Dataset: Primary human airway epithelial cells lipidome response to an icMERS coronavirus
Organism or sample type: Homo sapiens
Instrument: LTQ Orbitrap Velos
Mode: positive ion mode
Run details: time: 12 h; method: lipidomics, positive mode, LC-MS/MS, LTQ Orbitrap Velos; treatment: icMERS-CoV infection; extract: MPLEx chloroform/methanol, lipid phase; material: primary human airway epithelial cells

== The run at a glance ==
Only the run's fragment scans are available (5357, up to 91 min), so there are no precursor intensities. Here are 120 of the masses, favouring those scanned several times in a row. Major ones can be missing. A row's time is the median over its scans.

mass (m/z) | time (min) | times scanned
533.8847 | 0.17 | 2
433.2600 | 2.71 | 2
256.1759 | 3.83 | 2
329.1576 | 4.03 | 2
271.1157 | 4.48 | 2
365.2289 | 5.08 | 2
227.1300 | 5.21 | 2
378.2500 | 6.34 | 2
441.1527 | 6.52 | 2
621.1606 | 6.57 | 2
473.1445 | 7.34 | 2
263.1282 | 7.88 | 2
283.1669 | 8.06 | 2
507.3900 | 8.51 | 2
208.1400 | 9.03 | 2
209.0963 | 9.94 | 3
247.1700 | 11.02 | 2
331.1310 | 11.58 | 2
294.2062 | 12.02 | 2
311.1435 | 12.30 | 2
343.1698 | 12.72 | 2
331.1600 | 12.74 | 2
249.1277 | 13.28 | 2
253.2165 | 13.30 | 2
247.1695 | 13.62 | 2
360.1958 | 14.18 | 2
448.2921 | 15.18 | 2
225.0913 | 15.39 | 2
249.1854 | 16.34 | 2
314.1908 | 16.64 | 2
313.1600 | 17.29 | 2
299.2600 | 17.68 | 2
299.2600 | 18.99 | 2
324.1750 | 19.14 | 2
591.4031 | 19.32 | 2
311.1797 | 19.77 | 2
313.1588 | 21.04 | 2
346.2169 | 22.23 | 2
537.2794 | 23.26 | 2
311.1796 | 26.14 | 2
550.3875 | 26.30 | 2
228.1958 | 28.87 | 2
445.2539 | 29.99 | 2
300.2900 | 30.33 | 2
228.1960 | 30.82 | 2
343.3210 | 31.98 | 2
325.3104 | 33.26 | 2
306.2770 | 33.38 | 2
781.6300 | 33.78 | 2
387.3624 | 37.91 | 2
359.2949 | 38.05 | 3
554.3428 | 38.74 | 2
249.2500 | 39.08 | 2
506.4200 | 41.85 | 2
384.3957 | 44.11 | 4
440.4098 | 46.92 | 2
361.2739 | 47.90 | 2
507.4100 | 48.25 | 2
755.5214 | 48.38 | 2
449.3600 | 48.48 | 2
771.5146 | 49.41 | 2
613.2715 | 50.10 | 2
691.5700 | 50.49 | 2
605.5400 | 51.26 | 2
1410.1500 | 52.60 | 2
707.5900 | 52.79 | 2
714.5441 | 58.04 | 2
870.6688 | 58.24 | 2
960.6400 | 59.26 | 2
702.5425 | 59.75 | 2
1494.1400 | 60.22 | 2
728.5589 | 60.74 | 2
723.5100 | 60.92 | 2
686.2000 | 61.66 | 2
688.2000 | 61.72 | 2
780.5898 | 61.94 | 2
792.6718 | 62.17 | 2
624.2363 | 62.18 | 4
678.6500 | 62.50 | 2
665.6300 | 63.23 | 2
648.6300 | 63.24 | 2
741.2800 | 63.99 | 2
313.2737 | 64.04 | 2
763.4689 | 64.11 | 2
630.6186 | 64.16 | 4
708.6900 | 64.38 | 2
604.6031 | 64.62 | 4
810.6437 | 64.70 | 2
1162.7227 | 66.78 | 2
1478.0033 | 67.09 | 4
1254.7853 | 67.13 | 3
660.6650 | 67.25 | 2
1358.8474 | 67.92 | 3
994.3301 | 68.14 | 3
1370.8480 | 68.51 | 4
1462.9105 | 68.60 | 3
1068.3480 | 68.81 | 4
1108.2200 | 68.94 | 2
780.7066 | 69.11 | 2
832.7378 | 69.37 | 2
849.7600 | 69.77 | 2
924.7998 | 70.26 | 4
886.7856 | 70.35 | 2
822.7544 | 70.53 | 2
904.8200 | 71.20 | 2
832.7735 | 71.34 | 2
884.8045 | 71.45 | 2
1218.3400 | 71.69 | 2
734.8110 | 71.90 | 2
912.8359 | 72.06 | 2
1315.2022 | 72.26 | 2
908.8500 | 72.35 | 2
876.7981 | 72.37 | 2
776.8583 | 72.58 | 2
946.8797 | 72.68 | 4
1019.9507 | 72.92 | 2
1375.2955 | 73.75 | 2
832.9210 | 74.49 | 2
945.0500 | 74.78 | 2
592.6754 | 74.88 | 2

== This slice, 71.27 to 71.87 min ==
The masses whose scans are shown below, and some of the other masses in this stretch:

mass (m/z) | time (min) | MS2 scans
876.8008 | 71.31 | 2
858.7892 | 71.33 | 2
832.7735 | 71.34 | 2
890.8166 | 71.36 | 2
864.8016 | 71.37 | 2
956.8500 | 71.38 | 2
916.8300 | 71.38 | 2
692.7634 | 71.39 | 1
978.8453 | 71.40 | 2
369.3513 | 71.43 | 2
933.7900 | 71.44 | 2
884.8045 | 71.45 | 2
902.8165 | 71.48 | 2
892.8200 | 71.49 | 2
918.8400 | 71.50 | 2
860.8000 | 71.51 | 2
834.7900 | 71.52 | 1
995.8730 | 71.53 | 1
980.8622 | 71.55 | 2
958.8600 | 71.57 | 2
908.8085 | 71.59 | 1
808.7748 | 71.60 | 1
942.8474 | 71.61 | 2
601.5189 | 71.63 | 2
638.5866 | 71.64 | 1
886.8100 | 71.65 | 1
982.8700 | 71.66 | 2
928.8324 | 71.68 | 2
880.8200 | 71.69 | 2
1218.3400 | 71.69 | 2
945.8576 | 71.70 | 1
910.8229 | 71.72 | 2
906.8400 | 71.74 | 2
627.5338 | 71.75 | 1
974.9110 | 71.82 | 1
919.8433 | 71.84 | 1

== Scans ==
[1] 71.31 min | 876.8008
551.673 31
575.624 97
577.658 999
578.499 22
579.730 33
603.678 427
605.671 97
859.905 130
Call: Ion formula probably C55H106NO6+.

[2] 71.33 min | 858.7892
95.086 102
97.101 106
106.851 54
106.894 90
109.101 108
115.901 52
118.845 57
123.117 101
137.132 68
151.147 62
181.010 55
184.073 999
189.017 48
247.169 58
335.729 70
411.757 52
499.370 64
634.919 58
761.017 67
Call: Low-mass fragments fit 137.132 C10H17+, 123.117 C9H15+, 109.101 C8H13+, 97.101 C7H13+, 95.086 C7H11+. Formula: undetermined. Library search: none.

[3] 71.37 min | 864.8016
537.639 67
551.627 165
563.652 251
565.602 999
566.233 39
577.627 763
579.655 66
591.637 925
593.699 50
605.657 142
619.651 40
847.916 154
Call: Ion formula C54H106NO6+; adduct and structure open. A better scan would help confirm this.

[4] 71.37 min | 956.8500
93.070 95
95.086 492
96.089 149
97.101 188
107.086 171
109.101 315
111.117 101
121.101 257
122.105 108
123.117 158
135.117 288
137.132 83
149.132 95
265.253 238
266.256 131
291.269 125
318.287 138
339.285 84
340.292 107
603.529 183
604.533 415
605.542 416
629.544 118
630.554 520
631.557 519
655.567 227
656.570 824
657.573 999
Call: Low-mass fragments fit 149.132 C11H17+, 137.132 C10H17+, 135.117 C10H15+, 123.117 C9H15+, 121.101 C9H13+, 111.117 C8H15+, 109.101 C8H13+, 107.086 C8H11+, 97.101 C7H13+, 95.086 C7H11+, 93.070 C7H9+. Formula: undetermined. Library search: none.

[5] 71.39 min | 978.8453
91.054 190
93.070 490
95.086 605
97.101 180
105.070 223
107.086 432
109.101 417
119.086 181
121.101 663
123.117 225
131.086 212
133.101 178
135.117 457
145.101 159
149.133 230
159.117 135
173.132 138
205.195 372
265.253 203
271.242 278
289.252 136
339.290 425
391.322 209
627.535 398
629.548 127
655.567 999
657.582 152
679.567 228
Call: [M+NH4]+ of TG 60:7, C63H108O6 (rule-based lipid annotation). Only the total of carbons and double bonds is known.
Annotated peaks: 91.054 = C7H7+ | 93.070 = C7H9+ | 95.086 = C7H11+ | 97.101 = C7H13+ | 105.070 = C8H9+ | 107.086 = C8H11+ | 109.101 = C8H13+ | 119.086 = C9H11+ | 121.101 = C9H13+ | 123.117 = C9H15+ | 131.086 = C10H11+ | 133.101 = C10H13+ | 135.117 = C10H15+ | 145.101 = C11H13+ | 149.133 = C11H17+ | 159.117 = C12H15+ | 173.132 = C13H17+ | 205.195 = C15H25+ | 265.253 = C18H33O+ | 271.242 = C20H31+ | 289.252 = C20H33O+ | 339.290 = C21H39O3+ | 391.322 = C25H43O3+ | 627.535 = C41H71O4+ | 629.548 = C41H73O4+ | 655.567 = C43H75O4+ | 657.582 = C43H77O4+ | 679.567 = C45H75O4+

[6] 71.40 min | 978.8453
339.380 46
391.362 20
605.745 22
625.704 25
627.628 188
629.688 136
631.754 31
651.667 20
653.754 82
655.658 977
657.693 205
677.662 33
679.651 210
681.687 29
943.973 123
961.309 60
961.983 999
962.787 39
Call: Ion formula probably C63H112NO6+. Estimated probability 0.65.
Annotated peaks: 627.628 = C40H83O4+ | 655.658 = C42H87O4+ | 657.693 = C46H89O+

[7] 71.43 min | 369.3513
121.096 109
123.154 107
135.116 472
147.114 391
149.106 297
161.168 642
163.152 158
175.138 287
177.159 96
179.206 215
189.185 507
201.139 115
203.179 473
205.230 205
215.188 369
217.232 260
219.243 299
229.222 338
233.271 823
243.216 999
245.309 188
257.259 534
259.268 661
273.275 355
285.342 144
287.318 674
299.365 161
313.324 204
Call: Ion formula C27H45+; adduct and structure open. A better scan would help confirm this. Some main peaks are unassigned, so the spectrum may be mixed.

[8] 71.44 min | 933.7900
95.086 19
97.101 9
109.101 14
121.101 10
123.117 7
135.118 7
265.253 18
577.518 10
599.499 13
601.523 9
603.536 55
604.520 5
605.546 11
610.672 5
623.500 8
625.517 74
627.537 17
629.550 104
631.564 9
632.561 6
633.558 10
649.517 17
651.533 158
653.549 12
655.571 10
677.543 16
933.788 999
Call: C59H106NaO6+; most likely C59H106O6 as [M+Na]+. No structure assigned. Estimated probability 0.75. Class: Glycerolipids.
Annotated peaks: 95.086 = C7H11+ | 97.101 = C7H13+ | 109.101 = C8H13+ | 121.101 = C9H13+ | 123.117 = C9H15+ | 135.118 = C10H15+ | 265.253 = C18H33O+ | 599.499 = C37H68NaO4+ | 601.523 = C39H69O4+ | 605.546 = C37H74NaO4+ | 623.500 = C39H68NaO4+ | 627.537 = C41H71O4+ | 649.517 = C41H70NaO4+ | 933.788 = precursor

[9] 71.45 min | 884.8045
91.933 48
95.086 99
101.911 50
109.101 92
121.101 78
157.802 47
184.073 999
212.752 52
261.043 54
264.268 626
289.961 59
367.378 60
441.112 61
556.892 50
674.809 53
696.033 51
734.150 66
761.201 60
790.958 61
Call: Low-mass fragments fit 121.101 C9H13+, 109.101 C8H13+, 95.086 C7H11+. Formula: undetermined. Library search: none.

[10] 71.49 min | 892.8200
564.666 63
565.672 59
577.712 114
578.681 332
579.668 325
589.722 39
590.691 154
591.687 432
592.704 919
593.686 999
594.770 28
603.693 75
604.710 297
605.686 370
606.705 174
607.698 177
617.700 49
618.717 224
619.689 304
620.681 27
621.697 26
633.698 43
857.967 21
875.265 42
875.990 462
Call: Ion formula probably C56H108NO6+. What was isolated is the M+2 isotope of that ion.

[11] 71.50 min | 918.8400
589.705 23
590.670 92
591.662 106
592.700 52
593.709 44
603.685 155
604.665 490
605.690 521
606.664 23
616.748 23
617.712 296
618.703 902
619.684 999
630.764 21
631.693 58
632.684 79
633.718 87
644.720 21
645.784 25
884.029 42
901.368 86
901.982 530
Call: Ion formula probably C58H110NO6+. What was isolated is the M+2 isotope of that ion.

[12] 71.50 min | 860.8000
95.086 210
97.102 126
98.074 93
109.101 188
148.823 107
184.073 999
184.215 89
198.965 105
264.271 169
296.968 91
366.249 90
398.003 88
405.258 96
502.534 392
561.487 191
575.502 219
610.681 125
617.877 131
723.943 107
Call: Low-mass fragments fit 109.101 C8H13+, 97.102 C7H13+, 95.086 C7H11+. Formula: undetermined. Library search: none.

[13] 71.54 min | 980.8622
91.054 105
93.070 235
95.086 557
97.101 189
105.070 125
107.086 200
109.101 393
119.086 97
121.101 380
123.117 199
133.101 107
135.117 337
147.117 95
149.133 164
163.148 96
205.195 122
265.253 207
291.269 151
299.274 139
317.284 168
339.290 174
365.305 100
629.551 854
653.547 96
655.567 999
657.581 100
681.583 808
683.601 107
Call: triacylglycerol; TG 60:6; C63H110O6; [M+NH4]+.
Annotated peaks: 91.054 = C7H7+ | 93.070 = C7H9+ | 95.086 = C7H11+ | 97.101 = C7H13+ | 105.070 = C8H9+ | 107.086 = C8H11+ | 109.101 = C8H13+ | 119.086 = C9H11+ | 121.101 = C9H13+ | 123.117 = C9H15+ | 133.101 = C10H13+ | 135.117 = C10H15+ | 147.117 = C11H15+ | 149.133 = C11H17+ | 163.148 = C12H19+ | 205.195 = C15H25+ | 265.253 = C18H33O+ | 291.269 = C20H35O+ | 299.274 = C22H35+ | 317.284 = C22H37O+ | 339.290 = C21H39O3+ | 365.305 = C23H41O3+ | 629.551 = C41H73O4+ | 655.567 = C43H75O4+ | 657.581 = C43H77O4+ | 681.583 = C45H77O4+ | 683.601 = C45H79O4+

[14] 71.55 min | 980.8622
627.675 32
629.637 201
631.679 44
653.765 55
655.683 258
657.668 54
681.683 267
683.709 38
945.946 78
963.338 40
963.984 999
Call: Ion formula probably C63H114NO6+. A better scan would help confirm this. Some main peaks are unassigned, so the spectrum may be mixed.

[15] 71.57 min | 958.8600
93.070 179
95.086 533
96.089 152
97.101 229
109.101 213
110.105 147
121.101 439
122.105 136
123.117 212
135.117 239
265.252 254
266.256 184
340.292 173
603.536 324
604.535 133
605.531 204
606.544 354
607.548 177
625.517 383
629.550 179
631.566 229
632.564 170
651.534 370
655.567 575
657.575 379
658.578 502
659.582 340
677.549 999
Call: Low-mass fragments fit 135.117 C10H15+, 123.117 C9H15+, 121.101 C9H13+, 109.101 C8H13+, 97.101 C7H13+, 95.086 C7H11+, 93.070 C7H9+. Formula: undetermined. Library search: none.

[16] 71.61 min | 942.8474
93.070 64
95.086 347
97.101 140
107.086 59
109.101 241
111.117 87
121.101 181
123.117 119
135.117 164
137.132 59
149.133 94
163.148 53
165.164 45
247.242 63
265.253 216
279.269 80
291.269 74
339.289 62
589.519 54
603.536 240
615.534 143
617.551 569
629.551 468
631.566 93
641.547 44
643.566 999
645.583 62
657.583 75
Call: Lipid: TG 57:4 (C60H108O6, [M+NH4]+).
Annotated peaks: 93.070 = C7H9+ | 95.086 = C7H11+ | 97.101 = C7H13+ | 107.086 = C8H11+ | 109.101 = C8H13+ | 111.117 = C8H15+ | 121.101 = C9H13+ | 123.117 = C9H15+ | 135.117 = C10H15+ | 137.132 = C10H17+ | 149.133 = C11H17+ | 163.148 = C12H19+ | 165.164 = C12H21+ | 247.242 = C18H31+ | 265.253 = C18H33O+ | 279.269 = C19H35O+ | 291.269 = C20H35O+ | 339.289 = C21H39O3+ | 589.519 = C38H69O4+ | 603.536 = C39H71O4+ | 615.534 = C40H71O4+ | 617.551 = C40H73O4+ | 629.551 = C41H73O4+ | 631.566 = C41H75O4+ | 641.547 = C42H73O4+ | 643.566 = C42H75O4+ | 645.583 = C42H77O4+ | 657.583 = C43H77O4+

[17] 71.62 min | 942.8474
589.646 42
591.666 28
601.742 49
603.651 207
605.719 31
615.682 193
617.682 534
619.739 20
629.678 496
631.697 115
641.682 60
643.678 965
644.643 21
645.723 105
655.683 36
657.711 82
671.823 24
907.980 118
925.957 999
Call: Ion formula probably C60H112NO6+.

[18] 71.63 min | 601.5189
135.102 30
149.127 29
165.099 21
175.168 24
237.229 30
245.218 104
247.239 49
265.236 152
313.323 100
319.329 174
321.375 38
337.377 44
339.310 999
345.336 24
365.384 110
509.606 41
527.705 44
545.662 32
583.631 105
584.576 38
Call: Ion formula probably C39H69O4+. A better scan would help confirm this. Some main peaks are unassigned, so the spectrum may be mixed.

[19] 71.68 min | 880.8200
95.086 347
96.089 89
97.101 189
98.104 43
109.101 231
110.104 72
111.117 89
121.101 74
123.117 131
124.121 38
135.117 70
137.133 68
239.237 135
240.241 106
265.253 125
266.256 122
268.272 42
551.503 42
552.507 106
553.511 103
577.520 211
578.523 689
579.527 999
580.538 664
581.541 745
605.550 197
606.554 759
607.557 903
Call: Low-mass fragments fit 137.133 C10H17+, 135.117 C10H15+, 123.117 C9H15+, 121.101 C9H13+, 111.117 C8H15+, 109.101 C8H13+, 97.101 C7H13+, 95.086 C7H11+. Formula: undetermined. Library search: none.

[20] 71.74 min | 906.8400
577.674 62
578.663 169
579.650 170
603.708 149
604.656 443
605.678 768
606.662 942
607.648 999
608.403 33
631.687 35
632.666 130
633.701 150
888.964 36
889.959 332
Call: Ion formula probably C57H110NO6+. What was isolated is the M+2 isotope of that ion.

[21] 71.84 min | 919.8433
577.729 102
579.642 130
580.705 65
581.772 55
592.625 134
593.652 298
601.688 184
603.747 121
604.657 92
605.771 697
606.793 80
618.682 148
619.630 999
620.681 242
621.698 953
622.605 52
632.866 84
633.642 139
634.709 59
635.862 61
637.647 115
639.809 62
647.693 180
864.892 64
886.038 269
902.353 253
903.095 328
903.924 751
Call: Ion formula probably C57H111N2O6+. This ion alone may not settle the call.

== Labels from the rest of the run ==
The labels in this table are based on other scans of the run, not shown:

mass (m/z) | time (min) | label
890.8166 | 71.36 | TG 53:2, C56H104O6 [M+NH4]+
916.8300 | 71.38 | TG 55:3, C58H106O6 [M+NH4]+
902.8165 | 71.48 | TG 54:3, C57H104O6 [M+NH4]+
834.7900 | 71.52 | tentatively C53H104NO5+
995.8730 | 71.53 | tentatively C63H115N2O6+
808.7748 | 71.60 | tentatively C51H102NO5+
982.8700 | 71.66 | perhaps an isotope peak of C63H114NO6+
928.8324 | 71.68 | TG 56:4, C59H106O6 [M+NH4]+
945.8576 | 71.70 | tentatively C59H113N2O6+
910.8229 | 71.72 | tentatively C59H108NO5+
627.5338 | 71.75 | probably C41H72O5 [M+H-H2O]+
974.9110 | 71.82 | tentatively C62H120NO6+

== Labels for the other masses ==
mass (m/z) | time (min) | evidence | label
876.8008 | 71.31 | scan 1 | tentatively C55H106NO6+
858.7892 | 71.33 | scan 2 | not assigned
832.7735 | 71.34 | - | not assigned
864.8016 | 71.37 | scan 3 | probably C54H106NO6+
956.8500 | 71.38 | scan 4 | not assigned
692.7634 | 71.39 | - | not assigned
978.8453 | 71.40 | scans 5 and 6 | TG 60:7, C63H108O6 [M+NH4]+
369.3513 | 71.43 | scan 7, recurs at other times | probably C27H45+ (the spectrum may be mixed) (perhaps background, or a peak's tail)
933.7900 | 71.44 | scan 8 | probably C59H106O6 [M+Na]+
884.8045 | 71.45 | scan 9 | not assigned
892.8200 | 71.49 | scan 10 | perhaps an isotope peak of C56H108NO6+
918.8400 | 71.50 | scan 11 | perhaps an isotope peak of C58H110NO6+
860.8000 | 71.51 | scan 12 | not assigned
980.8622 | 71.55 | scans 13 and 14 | TG 60:6, C63H110O6 [M+NH4]+
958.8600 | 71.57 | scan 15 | not assigned
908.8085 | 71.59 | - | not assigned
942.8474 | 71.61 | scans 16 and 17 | TG 57:4, C60H108O6 [M+NH4]+
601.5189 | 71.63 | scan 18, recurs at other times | tentatively C39H69O4+ (the spectrum may be mixed) (perhaps background, or a peak's tail)
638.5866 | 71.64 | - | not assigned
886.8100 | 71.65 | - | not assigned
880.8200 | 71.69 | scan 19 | not assigned
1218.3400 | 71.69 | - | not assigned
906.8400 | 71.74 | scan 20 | perhaps an isotope peak of C57H110NO6+
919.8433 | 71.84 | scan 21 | tentatively C57H111N2O6+